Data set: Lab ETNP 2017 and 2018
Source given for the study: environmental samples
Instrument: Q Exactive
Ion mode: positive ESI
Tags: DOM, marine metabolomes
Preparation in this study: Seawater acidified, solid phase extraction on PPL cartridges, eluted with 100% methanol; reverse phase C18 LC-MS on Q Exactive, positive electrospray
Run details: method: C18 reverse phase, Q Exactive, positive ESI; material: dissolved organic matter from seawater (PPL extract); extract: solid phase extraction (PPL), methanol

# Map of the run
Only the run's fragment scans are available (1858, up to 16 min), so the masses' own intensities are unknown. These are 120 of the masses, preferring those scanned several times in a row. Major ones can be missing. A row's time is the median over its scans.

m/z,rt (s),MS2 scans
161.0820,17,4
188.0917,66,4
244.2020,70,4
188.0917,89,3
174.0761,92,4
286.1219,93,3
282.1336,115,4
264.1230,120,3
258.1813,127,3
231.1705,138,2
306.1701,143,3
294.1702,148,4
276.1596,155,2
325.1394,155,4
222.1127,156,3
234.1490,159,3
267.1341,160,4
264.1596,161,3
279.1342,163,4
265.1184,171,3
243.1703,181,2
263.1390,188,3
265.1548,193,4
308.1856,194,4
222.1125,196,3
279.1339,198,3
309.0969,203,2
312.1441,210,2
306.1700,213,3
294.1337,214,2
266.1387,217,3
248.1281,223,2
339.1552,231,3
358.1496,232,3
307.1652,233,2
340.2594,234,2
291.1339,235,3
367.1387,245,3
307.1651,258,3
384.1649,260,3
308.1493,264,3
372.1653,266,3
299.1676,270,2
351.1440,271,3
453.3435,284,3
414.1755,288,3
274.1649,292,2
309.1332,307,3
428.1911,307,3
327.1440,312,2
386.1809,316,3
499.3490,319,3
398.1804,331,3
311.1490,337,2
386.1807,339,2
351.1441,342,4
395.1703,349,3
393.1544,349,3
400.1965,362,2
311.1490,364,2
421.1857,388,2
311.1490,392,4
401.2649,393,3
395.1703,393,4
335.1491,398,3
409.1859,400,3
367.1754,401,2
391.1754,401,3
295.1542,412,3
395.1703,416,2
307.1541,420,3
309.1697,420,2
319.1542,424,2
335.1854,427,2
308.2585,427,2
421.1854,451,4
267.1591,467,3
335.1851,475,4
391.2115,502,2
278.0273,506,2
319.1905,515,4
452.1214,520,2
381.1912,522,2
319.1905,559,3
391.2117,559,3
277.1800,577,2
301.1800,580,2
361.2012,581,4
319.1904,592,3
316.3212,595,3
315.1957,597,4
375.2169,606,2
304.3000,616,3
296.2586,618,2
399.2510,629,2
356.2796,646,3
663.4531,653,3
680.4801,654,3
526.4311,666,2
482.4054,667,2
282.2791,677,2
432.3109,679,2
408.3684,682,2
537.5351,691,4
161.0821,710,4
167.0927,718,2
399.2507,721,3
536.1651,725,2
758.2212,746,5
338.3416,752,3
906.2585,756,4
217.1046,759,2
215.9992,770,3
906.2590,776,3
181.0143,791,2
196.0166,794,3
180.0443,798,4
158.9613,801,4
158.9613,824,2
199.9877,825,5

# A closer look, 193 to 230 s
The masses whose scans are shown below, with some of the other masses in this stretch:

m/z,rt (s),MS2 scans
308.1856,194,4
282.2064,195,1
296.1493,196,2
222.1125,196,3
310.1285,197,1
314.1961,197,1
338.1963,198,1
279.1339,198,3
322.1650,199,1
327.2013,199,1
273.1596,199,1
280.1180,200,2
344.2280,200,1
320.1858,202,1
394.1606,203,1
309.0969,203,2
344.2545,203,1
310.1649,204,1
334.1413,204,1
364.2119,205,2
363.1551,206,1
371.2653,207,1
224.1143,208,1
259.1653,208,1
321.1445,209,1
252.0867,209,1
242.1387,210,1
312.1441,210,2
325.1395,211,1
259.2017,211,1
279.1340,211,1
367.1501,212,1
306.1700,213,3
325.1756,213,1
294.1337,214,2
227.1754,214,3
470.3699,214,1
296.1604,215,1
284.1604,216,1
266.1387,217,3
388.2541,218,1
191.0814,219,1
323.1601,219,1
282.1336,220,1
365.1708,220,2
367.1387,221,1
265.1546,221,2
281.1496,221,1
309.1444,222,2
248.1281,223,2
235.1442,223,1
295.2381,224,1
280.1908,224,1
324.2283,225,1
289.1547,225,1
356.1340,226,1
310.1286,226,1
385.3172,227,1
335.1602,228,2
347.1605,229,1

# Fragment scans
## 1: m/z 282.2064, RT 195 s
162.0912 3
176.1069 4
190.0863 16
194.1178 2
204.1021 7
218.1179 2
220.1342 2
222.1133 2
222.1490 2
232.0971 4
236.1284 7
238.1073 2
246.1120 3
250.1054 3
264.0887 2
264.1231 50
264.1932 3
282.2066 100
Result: Ion formula probably C16H28NO3+. The call may need more than this one scan.

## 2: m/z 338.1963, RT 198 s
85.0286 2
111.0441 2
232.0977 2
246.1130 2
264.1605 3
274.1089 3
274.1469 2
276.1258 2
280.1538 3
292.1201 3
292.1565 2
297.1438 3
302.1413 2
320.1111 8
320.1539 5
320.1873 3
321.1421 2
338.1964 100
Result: Ion formula probably C18H28NO5+. This ion alone may not settle the call.

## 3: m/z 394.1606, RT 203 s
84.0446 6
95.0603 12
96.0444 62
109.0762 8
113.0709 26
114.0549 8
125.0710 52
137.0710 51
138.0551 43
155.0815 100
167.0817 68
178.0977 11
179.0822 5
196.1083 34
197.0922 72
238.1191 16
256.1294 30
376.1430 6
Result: Ion formula probably C18H24N3O7+. Estimated probability 0.60.
Peaks:
256.1294 C11H18N3O4+
238.1191 C11H16N3O3+
197.0922 C9H13N2O3+
196.1083 C9H14N3O2+
179.0822 C9H11N2O2+
178.0977 C9H12N3O+
167.0817 C8H11N2O2+
155.0815 C7H11N2O2+
138.0551 C7H8NO2+
137.0710 C7H9N2O+
125.0710 C6H9N2O+
114.0549 C5H8NO2+
113.0709 C5H9N2O+
109.0762 C6H9N2+
96.0444 C5H6NO+
95.0603 C5H7N2+
84.0446 C4H6NO+

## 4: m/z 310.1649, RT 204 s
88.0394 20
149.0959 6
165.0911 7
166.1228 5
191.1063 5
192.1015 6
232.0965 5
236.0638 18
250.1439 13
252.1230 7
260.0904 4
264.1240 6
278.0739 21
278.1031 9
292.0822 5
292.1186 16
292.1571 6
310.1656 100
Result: The ion is C16H24NO5+. Estimated probability 0.91.
Peaks:
310.1656 C16H24NO5+ precursor
264.1240 C14H18NO4+
252.1230 C13H18NO4+
250.1439 C14H20NO3+
232.0965 C13H14NO3+
192.1015 C11H14NO2+
191.1063 C12H15O2+
166.1228 C10H16NO+
165.0911 C10H13O2+
149.0959 C10H13O+
88.0394 C3H6NO2+

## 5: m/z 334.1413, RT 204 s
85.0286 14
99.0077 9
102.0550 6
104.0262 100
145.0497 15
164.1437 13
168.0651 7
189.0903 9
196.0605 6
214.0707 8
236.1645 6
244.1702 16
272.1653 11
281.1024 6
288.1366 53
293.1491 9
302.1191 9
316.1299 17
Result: Reads as metal adduct ion. Estimated probability 0.54.

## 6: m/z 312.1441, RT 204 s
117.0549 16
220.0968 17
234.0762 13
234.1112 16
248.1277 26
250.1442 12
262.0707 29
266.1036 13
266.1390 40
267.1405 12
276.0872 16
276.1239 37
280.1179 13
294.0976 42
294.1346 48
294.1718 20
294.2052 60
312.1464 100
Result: Ion C15H22NO6+, likely [M+H]+ of C15H21NO6; structure open. Estimated probability 0.87.
Peaks:
312.1464 C15H22NO6+ precursor
294.1346 C15H20NO5+
280.1179 C14H18NO5+
276.1239 C15H18NO4+
266.1390 C14H20NO4+
250.1442 C14H20NO3+
248.1277 C14H18NO3+
234.0762 C12H12NO4+
220.0968 C12H14NO3+
117.0549 C5H9O3+
Ranked candidates for C15H21NO6 [M+H]+:
Domoic acid, CC(=CC=CC(C)C(=O)O)C1CNC(C(=O)O)C1CC(=O)O (0.27)
something else (0.73)

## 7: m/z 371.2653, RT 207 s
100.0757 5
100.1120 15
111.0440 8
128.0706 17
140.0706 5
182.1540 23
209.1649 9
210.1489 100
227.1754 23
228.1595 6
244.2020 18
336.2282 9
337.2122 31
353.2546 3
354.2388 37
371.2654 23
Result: Likely N'-[6-[(6-amino-6-oxohexanoyl)amino]hexyl]hexanediamide, NC(=O)CCCCC(=O)NCCCCCCNC(=O)CCCCC(N)=O (C18H34N4O4, [M+H]+). Estimated probability 0.76.
Peaks:
371.2654 C18H35N4O4+ precursor
354.2388 C18H32N3O4+
336.2282 C18H30N3O3+
244.2020 C12H26N3O2+
228.1595 C12H22NO3+
227.1754 C12H23N2O2+
210.1489 C12H20NO2+
209.1649 C12H21N2O+
182.1540 C11H20NO+
140.0706 C7H10NO2+
128.0706 C6H10NO2+
111.0440 C6H7O2+
100.1120 C6H14N+
100.0757 C5H10NO+
Ranked candidates for C18H34N4O4 [M+H]+:
N'-[6-[(6-amino-6-oxohexanoyl)amino]hexyl]hexanediamide, NC(=O)CCCCC(=O)NCCCCCCNC(=O)CCCCC(N)=O (0.76)
something else (0.24)

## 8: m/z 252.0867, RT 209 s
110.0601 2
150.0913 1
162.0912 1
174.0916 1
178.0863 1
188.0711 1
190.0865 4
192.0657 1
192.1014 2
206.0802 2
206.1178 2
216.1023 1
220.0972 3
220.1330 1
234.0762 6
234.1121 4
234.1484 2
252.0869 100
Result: Neutral losses: H2O to 234.0762, C2H4O2 to 192.0657, CH2O2 + H2O to 188.0711, C2H2O3 to 178.0863. Small ions: 150.0913 C9H12NO+, 110.0601 C6H8NO+.

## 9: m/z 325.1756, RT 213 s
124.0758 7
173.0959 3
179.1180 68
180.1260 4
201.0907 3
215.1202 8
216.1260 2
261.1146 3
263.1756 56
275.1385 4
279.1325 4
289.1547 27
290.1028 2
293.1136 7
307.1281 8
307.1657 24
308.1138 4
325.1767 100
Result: The ion is C16H25N2O5+. Estimated probability 0.91.
Peaks:
325.1767 C16H25N2O5+ precursor
307.1657 C16H23N2O4+
289.1547 C16H21N2O3+
275.1385 C15H19N2O3+
263.1756 C15H23N2O2+
201.0907 C13H13O2+
179.1180 C10H15N2O+
173.0959 C12H13O+
124.0758 C7H10NO+

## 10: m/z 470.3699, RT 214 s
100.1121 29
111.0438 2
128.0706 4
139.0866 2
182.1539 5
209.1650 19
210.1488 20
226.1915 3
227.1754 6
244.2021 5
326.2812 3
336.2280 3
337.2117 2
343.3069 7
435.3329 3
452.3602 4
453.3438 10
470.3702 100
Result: Ion C24H48N5O4+, likely [M+H]+ of C24H47N5O4; structure open. Estimated probability 0.99.
Peaks:
470.3702 C24H48N5O4+ precursor
453.3438 C24H45N4O4+
452.3602 C24H46N5O3+
435.3329 C24H43N4O3+
343.3069 C18H39N4O2+
326.2812 C18H36N3O2+
244.2021 C12H26N3O2+
227.1754 C12H23N2O2+
226.1915 C12H24N3O+
210.1488 C12H20NO2+
209.1650 C12H21N2O+
182.1539 C11H20NO+
139.0866 C7H11N2O+
128.0706 C6H10NO2+
111.0438 C6H7O2+
100.1121 C6H14N+

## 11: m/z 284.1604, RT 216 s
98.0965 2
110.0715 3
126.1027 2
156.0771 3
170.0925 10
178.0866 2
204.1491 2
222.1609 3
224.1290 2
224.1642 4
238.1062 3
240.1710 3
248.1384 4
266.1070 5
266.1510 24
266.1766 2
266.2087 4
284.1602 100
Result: Ion formula probably C13H22N3O4+. Estimated probability 0.85.
Peaks:
284.1602 C13H22N3O4+ precursor
266.1510 C13H20N3O3+
240.1710 C12H22N3O2+
224.1290 C12H18NO3+
222.1609 C12H20N3O+
204.1491 C12H18N3+
178.0866 C10H12NO2+
170.0925 C7H12N3O2+
156.0771 C6H10N3O2+
126.1027 C6H12N3+
110.0715 C5H8N3+
98.0965 C6H12N+

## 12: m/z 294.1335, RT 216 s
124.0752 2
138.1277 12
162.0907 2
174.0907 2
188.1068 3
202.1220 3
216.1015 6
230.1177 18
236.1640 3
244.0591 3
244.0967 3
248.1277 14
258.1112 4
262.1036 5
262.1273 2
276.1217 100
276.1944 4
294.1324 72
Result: This mass peaks at the same time as that of scan 6, and together they fit one molecule, C15H21NO6, as [M+H]+ there and [M+H-H2O]+ here. So this ion is probably C15H20NO5+.

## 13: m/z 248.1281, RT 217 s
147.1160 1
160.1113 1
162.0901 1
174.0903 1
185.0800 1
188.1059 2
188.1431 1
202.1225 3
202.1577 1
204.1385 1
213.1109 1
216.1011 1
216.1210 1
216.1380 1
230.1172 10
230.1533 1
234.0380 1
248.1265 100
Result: Neutral losses: H2O to 230.1172, CH2O2 to 202.1225. Tentative formulas, best first: C14H18NO3+ 0.91. The first would be C14H17NO3 as [M+H]+. If C14H18NO3+: fragment formulas: 230.1172 C14H16NO2+, 216.1011 C13H14NO2+, 204.1385 C13H18NO+, 202.1225 C13H16NO+, 160.1113 C11H14N+, 147.1160 C11H15+.

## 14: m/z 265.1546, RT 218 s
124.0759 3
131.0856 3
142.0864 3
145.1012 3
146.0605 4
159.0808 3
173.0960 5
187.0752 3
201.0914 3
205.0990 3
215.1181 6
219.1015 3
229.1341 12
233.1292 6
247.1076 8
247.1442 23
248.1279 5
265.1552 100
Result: The ion is C14H21N2O3+. Estimated probability 0.99.
Peaks:
265.1552 C14H21N2O3+ precursor
248.1279 C14H18NO3+
247.1442 C14H19N2O2+
233.1292 C13H17N2O2+
229.1341 C14H17N2O+
219.1015 C13H15O3+
215.1181 C13H15N2O+
201.0914 C13H13O2+
187.0752 C12H11O2+
173.0960 C12H13O+
159.0808 C11H11O+
146.0605 C9H8NO+
145.1012 C11H13+
142.0864 C7H12NO2+
131.0856 C10H11+
124.0759 C7H10NO+

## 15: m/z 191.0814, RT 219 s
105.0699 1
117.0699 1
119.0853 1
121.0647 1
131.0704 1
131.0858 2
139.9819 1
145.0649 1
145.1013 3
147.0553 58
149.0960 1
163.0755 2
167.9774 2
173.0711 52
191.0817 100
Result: Ion C10H11N2O2+, likely [M+H]+ of C10H10N2O2; structure open. Estimated probability 0.90.
Peaks:
191.0817 C10H11N2O2+ precursor
173.0711 C10H9N2O+
147.0553 C8H7N2O+
Ranked candidates for C10H10N2O2 [M+H]+:
3-(2-Hydroxyethyl)quinazolin-4(3H)-one, O=c1c2ccccc2ncn1CCO (0.10)
2-[(1S)-1-hydroxyethyl]-1H-quinazolin-4-one, CC(O)c1nc(O)c2ccccc2n1 (0.05)
something else (0.85)

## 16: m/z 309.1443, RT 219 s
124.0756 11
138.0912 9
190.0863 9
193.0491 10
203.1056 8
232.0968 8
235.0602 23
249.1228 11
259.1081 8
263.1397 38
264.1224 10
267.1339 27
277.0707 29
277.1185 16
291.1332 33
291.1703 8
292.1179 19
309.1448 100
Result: The ion is C15H21N2O5+. Estimated probability 0.99.
Peaks:
309.1448 C15H21N2O5+ precursor
292.1179 C15H18NO5+
291.1332 C15H19N2O4+
277.1185 C14H17N2O4+
267.1339 C13H19N2O4+
264.1224 C14H18NO4+
263.1397 C14H19N2O3+
259.1081 C14H15N2O3+
249.1228 C13H17N2O3+
235.0602 C12H11O5+
232.0968 C13H14NO3+
193.0491 C10H9O4+
190.0863 C11H12NO2+
138.0912 C8H12NO+
124.0756 C7H10NO+

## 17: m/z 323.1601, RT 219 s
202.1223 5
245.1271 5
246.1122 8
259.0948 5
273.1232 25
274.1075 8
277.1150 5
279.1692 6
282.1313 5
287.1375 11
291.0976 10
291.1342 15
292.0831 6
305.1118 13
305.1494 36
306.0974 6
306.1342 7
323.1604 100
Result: The ion is C16H23N2O5+. Estimated probability 0.98.
Peaks:
323.1604 C16H23N2O5+ precursor
306.1342 C16H20NO5+
305.1494 C16H21N2O4+
291.1342 C15H19N2O4+
274.1075 C15H16NO4+
273.1232 C15H17N2O3+
246.1122 C14H16NO3+
202.1223 C13H16NO+

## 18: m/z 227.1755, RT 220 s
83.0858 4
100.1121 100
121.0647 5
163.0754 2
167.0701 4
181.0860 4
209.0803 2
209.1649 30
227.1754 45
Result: The ion is C12H23N2O2+. Estimated probability 1.00.
Peaks:
227.1754 C12H23N2O2+ precursor
209.1649 C12H21N2O+
121.0647 C8H9O+
100.1121 C6H14N+

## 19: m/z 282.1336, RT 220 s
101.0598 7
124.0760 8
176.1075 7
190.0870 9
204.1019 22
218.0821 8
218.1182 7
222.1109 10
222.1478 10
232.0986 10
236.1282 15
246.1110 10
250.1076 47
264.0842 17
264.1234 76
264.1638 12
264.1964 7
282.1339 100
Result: Ion C14H20NO5+, likely [M+H]+ of C14H19NO5; structure open. Estimated probability 0.91.
Peaks:
282.1339 C14H20NO5+ precursor
264.1234 C14H18NO4+
250.1076 C13H16NO4+
236.1282 C13H18NO3+
218.1182 C13H16NO2+
218.0821 C12H12NO3+
204.1019 C12H14NO2+
190.0870 C11H12NO2+
176.1075 C11H14NO+
124.0760 C7H10NO+
101.0598 C5H9O2+

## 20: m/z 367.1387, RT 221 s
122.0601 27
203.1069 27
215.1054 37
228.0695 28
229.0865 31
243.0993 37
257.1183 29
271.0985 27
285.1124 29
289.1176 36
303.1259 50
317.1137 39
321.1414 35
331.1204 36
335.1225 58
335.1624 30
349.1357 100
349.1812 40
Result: Ion formula probably C18H23O8+.

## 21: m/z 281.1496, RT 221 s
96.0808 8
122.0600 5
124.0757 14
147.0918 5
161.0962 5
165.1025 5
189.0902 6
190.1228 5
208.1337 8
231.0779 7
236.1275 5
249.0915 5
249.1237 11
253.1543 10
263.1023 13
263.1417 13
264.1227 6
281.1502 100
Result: Ion formula probably C14H21N2O4+. A better scan would help confirm this. Estimated probability 0.80.
Peaks:
281.1502 C14H21N2O4+ precursor
264.1227 C14H18NO4+
253.1543 C13H21N2O3+
249.1237 C13H17N2O3+
236.1275 C13H18NO3+
208.1337 C12H18NO2+
190.1228 C12H16NO+
189.0902 C12H13O2+
165.1025 C9H13N2O+
161.0962 C11H13O+
147.0918 C9H11N2+
124.0757 C7H10NO+
122.0600 C7H8NO+
96.0808 C6H10N+

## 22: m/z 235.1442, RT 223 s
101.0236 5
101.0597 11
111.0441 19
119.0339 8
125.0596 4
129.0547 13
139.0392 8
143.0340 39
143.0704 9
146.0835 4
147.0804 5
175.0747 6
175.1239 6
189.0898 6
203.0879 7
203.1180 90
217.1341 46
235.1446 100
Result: Ion C13H19N2O2+, likely [M+H]+ of C13H18N2O2; structure open. Estimated probability 0.74.
Peaks:
235.1446 C13H19N2O2+ precursor
217.1341 C13H17N2O+
203.1180 C12H15N2O+
175.1239 C11H15N2+
175.0747 C11H11O2+
147.0804 C10H11O+
125.0596 C7H9O2+
111.0441 C6H7O2+
101.0597 C5H9O2+

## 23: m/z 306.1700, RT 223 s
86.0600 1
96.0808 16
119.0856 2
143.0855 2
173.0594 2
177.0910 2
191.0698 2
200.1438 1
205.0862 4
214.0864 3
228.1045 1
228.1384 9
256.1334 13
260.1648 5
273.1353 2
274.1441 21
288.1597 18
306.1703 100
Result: Ion C17H24NO4+, likely [M+H]+ of C17H23NO4; structure open. Estimated probability 0.89.
Peaks:
306.1703 C17H24NO4+ precursor
288.1597 C17H22NO3+
274.1441 C16H20NO3+
260.1648 C16H22NO2+
256.1334 C16H18NO2+
228.1384 C15H18NO+
205.0862 C12H13O3+
200.1438 C14H18N+
191.0698 C11H11O3+
177.0910 C11H13O2+
173.0594 C11H9O2+
143.0855 C11H11+
119.0856 C9H11+
96.0808 C6H10N+
86.0600 C4H8NO+

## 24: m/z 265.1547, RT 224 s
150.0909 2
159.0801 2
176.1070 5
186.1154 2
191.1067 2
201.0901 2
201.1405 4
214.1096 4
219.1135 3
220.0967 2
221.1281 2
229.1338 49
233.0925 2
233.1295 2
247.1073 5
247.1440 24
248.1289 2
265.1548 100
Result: The ion is C14H21N2O3+. Estimated probability 0.99.
Peaks:
265.1548 C14H21N2O3+ precursor
248.1289 C14H18NO3+
247.1440 C14H19N2O2+
233.1295 C13H17N2O2+
229.1338 C14H17N2O+
221.1281 C12H17N2O2+
219.1135 C12H15N2O2+
201.0901 C13H13O2+
176.1070 C11H14NO+
150.0909 C9H12NO+

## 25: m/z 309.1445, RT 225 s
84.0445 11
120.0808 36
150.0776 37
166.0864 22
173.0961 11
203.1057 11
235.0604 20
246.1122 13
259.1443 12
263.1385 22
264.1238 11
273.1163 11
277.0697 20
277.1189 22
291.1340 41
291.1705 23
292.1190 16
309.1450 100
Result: Ion C15H21N2O5+, likely [M+H]+ of C15H20N2O5; structure open. Estimated probability 0.94. Likely class: Carboxylic acids and derivatives.
Peaks:
309.1450 C15H21N2O5+ precursor
292.1190 C15H18NO5+
291.1340 C15H19N2O4+
277.1189 C14H17N2O4+
264.1238 C14H18NO4+
263.1385 C14H19N2O3+
246.1122 C14H16NO3+
235.0604 C12H11O5+
173.0961 C12H13O+
166.0864 C9H12NO2+
120.0808 C8H10N+
84.0445 C4H6NO+

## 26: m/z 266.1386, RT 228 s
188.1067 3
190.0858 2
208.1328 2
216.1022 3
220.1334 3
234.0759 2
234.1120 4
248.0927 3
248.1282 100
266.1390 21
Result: The ion is C14H20NO4+. Estimated probability 1.00.
Peaks:
266.1390 C14H20NO4+ precursor
248.1282 C14H18NO3+

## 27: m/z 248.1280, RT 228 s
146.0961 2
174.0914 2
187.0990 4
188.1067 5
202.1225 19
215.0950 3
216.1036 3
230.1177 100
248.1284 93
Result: The ion is C14H18NO3+. Estimated probability 1.00.
Peaks:
248.1284 C14H18NO3+ precursor
230.1177 C14H16NO2+
202.1225 C13H16NO+
188.1067 C12H14NO+

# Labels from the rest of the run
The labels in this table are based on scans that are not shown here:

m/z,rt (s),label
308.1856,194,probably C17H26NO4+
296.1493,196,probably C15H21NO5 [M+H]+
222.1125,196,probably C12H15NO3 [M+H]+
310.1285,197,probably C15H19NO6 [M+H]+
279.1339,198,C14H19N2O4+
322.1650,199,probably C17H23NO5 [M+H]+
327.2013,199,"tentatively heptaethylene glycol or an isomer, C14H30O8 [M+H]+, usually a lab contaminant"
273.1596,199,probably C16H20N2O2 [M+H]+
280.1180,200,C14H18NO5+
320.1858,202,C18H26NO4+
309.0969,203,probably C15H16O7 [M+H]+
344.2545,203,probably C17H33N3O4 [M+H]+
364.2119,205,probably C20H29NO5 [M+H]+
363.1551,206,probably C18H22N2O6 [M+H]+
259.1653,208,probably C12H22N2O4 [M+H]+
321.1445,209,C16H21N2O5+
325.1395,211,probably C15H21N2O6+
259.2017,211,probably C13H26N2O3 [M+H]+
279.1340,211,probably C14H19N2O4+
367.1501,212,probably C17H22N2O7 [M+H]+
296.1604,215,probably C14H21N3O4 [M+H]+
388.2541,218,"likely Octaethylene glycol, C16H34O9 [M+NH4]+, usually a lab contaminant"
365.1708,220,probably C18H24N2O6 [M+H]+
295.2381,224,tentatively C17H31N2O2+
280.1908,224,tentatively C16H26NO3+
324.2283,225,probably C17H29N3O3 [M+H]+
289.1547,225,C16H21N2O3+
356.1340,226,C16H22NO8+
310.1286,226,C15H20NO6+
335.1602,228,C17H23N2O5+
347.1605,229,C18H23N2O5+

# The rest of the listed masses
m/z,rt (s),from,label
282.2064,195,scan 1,tentatively C16H28NO3+
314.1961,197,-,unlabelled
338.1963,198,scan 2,tentatively C18H28NO5+
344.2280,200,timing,"probably [M+NH4]+ of the molecule that gives 327.2013 (tentatively heptaethylene glycol or an isomer), usually a lab contaminant"
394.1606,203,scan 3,tentatively C18H24N3O7+
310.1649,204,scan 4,C16H24NO5+
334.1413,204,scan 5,probably a metal adduct ion
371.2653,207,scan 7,"likely N'-[6-[(6-amino-6-oxohexanoyl)amino]hexyl]hexanediamide, C18H34N4O4 [M+H]+, usually a lab contaminant"
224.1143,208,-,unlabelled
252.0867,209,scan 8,unlabelled
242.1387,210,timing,probably [M+H-NH3]+ of the molecule that gives 259.1653 (C12H22N2O4)
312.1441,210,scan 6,probably C15H21NO6 [M+H]+
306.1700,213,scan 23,probably C17H23NO4 [M+H]+
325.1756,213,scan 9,C16H25N2O5+
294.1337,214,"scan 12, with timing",probably [M+H-H2O]+ of the molecule that gives 312.1441 (C15H21NO6)
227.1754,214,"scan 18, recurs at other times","C12H23N2O2+ (perhaps background, or a peak's tail)"
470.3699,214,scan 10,probably C24H47N5O4 [M+H]+
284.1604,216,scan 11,tentatively C13H22N3O4+
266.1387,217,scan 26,C14H20NO4+
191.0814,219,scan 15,probably C10H10N2O2 [M+H]+
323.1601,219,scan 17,C16H23N2O5+
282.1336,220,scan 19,probably C14H19NO5 [M+H]+
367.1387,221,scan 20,tentatively C18H23O8+
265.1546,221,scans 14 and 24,C14H21N2O3+
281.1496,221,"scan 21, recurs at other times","tentatively C14H21N2O4+ (perhaps background, or a peak's tail)"
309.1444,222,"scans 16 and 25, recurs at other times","probably C15H20N2O5 [M+H]+ (perhaps background, or a peak's tail)"
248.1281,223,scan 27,C14H18NO3+
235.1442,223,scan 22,probably C13H18N2O2 [M+H]+
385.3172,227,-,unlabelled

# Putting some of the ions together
- At 199 s, 2 masses probably come from one molecule, tentatively heptaethylene glycol or an isomer (C14H30O8), usually a lab contaminant: 327.2013 [M+H]+ and 344.2280 [M+NH4]+.
- At 208 s, 2 masses probably come from one molecule, C12H22N2O4: 259.1653 [M+H]+ and 242.1387 [M+H-NH3]+.
- At 210 s, 2 masses probably come from one molecule, C15H21NO6: 312.1441 [M+H]+ and 294.1337 [M+H-H2O]+.